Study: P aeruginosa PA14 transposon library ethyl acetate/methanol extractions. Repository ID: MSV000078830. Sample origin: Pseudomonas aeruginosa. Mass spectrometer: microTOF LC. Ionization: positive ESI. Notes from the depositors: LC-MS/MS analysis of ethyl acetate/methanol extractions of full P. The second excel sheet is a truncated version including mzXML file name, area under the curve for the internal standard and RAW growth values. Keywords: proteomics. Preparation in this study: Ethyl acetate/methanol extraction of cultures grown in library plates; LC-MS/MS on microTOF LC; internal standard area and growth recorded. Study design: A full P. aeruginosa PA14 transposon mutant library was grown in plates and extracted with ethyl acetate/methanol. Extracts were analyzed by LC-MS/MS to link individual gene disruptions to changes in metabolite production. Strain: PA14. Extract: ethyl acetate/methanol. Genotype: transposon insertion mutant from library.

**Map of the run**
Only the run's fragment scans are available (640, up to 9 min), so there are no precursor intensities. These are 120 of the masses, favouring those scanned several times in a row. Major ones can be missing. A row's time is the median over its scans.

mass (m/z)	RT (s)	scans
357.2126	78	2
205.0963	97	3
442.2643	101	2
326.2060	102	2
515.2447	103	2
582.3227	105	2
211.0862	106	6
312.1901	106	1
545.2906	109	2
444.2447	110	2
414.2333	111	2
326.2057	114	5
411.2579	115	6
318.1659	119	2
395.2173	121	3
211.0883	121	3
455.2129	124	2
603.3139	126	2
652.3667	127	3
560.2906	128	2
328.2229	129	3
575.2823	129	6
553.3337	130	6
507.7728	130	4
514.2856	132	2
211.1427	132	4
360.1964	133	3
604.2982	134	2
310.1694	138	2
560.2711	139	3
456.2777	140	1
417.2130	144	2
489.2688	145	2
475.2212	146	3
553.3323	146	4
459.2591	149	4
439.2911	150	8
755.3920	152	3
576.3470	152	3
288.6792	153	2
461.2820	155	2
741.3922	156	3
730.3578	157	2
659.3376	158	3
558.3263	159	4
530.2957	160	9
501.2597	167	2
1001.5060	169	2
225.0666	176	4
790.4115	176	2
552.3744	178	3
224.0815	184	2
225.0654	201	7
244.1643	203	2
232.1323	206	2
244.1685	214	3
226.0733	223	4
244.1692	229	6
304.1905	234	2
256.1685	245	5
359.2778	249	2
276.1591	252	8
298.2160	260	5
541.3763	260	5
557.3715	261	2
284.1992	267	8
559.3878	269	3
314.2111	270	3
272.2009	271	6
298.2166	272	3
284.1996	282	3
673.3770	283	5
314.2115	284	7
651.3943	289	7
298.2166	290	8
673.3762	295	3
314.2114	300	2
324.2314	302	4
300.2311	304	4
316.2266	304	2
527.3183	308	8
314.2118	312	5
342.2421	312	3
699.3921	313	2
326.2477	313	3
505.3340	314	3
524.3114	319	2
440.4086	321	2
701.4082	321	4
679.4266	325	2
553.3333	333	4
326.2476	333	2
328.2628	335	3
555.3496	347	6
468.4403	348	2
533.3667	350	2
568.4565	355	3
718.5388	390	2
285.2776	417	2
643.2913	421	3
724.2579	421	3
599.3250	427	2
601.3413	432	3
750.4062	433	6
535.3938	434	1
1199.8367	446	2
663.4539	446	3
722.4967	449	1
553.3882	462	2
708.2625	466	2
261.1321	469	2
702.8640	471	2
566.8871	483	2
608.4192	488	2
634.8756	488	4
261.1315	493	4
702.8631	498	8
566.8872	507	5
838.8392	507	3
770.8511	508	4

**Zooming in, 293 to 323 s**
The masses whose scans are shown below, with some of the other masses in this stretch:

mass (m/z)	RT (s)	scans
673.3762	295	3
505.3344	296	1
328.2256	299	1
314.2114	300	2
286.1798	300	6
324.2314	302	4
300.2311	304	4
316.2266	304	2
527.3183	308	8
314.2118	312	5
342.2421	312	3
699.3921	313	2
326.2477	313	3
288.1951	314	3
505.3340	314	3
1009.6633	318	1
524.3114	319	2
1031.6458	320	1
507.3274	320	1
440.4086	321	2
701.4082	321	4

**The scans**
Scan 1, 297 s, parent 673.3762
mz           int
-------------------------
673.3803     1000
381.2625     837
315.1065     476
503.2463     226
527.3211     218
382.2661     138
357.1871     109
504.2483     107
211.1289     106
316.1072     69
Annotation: [M+Na]+ of C32H58O13; a weak lead is Rha-Rha-C10-C10, CCCCCCCC(CC(=O)O)OC(=O)CC(CCCCCCC)OC1OC(C)C(O)C(O)C1OC1OC(C)C(O)C(O)C1O or something close to it. Likely class: Fatty Acyls.
Peak assignments:
- 673.3803 = C32H58NaO13+ (precursor)
- 211.1289 = C10H20NaO3+

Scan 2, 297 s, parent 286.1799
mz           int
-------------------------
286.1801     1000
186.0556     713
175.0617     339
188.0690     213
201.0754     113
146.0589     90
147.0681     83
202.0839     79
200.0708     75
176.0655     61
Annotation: Reads as calcium adduct ion (CaC15H29NNa+).

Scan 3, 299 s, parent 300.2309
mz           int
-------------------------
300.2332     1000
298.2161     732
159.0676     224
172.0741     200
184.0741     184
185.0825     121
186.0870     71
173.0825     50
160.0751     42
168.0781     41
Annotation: Ion formula C20H30NO+; adduct and structure open.

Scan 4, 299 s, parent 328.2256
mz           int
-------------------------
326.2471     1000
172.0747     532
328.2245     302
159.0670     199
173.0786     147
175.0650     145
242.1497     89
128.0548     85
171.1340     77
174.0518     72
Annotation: Ion formula probably C21H30NO2+. This scan alone may not settle the call. Much of the strong signal is not assigned to this ion.

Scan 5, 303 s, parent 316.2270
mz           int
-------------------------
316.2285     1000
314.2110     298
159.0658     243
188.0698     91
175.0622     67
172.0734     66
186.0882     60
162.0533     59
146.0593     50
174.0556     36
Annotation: Likely formula C20H29NO2 ([M+H]+, ion C20H30NO2+).

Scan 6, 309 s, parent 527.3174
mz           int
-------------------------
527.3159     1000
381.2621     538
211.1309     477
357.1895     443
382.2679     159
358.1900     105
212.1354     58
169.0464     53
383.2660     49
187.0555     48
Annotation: [M+Na]+ of C26H48O9; probably Rha-C10-C10, CCCCCCCC(CC(=O)O)OC(=O)CC(CCCCCCC)OC1OC(C)C(O)C(O)C1O or a near isomer. Likely class: Fatty Acyls.
Peak assignments:
- 527.3159 = C26H48NaO9+ (precursor)
- 381.2621 = C20H38NaO5+
- 169.0464 = C6H10NaO4+

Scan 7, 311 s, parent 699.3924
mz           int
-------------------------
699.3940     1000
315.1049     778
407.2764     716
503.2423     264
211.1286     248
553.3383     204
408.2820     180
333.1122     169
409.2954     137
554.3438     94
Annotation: Ion formula probably C34H60NaO13+. This scan alone may not settle the call.
Peak assignments:
- 699.3940 = C34H60NaO13+ (precursor)
- 503.2423 = C22H40NaO11+
- 211.1286 = C10H20NaO3+

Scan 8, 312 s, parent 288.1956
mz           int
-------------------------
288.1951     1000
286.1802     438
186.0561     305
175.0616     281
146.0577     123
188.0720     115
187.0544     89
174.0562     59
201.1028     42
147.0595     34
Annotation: Ion formula probably C18H26NO2+. This scan alone may not settle the call.

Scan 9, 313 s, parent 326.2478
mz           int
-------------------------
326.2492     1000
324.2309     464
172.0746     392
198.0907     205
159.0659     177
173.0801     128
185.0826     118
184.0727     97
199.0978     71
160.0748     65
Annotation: Likely formula C22H31NO ([M+H]+, ion C22H32NO+). Likely class: Quinolines and derivatives.
Peak assignments:
- 326.2492 = C22H32NO+ (precursor)
- 198.0907 = C13H12NO+
- 172.0746 = C11H10NO+
- 160.0748 = C10H10NO+

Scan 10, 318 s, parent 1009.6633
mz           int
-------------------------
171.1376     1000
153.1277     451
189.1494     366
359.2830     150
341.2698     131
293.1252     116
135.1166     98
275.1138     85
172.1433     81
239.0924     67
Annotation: Ion formula probably C52H97O18+.
Peak assignments:
- 359.2830 = C20H39O5+
- 341.2698 = C20H37O4+
- 293.1252 = C12H21O8+
- 275.1138 = C12H19O7+
- 239.0924 = C12H15O5+
- 189.1494 = C10H21O3+
- 171.1376 = C10H19O2+
- 153.1277 = C10H17O+
- 135.1166 = C10H15+

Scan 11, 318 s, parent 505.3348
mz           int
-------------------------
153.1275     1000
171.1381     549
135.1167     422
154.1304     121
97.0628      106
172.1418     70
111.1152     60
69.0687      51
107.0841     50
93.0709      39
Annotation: [M+H]+ of C26H48O9; probably Rha-C10-C10, CCCCCCCC(CC(=O)O)OC(=O)CC(CCCCCCC)OC1OC(C)C(O)C(O)C1O or a near isomer. Likely class: Fatty Acyls.
Peak assignments:
- 171.1381 = C10H19O2+
- 153.1275 = C10H17O+
- 135.1167 = C10H15+
- 111.1152 = C8H15+
- 107.0841 = C8H11+
- 69.0687 = C5H9+

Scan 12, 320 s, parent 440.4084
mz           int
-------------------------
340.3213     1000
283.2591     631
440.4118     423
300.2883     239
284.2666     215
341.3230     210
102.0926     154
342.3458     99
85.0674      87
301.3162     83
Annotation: Likely formula C27H53NO3 ([M+H]+, ion C27H54NO3+). This scan alone may not settle the call.
Possible structures for C27H53NO3 [M+H]+ (probability):
- CCCCCCCCCCCCCCCC(=O)OCCN1C(C)(C)CC(O)CC1(C)C (in silico) (0.18)
- none of these (0.82)
Peak assignments:
- 440.4118 = C27H54NO3+ (precursor)
- 340.3213 = C21H42NO2+
- 300.2883 = C18H38NO2+
- 102.0926 = C5H12NO+

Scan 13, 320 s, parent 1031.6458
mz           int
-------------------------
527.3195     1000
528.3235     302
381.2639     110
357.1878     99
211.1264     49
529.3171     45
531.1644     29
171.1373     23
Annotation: Ion formula C52H96NaO18+; adduct and structure open. Much of the strong signal is not assigned to this ion.

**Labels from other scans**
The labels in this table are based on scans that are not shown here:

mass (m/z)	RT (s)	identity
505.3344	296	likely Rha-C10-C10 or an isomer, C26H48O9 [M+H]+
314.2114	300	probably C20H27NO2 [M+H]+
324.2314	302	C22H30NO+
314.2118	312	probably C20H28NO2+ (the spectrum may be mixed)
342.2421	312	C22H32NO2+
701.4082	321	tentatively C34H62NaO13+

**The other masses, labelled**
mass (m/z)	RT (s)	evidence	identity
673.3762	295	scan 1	tentatively Rha-Rha-C10-C10 or an isomer, C32H58O13 [M+Na]+
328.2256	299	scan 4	tentatively C21H30NO2+ (the spectrum may be mixed)
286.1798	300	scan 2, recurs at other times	probably a calcium adduct ion (perhaps background, or a peak's tail)
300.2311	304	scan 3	probably C20H30NO+
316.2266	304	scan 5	probably C20H29NO2 [M+H]+
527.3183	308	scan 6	likely Rha-C10-C10 or an isomer, C26H48O9 [M+Na]+
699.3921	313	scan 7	tentatively C34H60NaO13+
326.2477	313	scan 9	probably C22H31NO [M+H]+
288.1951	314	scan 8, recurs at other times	tentatively C18H26NO2+ (perhaps background, or a peak's tail)
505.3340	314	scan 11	likely Rha-C10-C10 or an isomer, C26H48O9 [M+H]+
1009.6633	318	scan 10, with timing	probably [2M+H]+ of the molecule that gives 505.3340 (likely Rha-C10-C10 or an isomer)
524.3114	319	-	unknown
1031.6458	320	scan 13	probably C52H96NaO18+ (the spectrum may be mixed)
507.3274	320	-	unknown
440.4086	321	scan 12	probably C27H53NO3 [M+H]+

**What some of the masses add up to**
- At 314 s, 2 masses probably come from one molecule, likely Rha-C10-C10 or an isomer (C26H48O9): 505.3340 [M+H]+ and 1009.6633 [2M+H]+.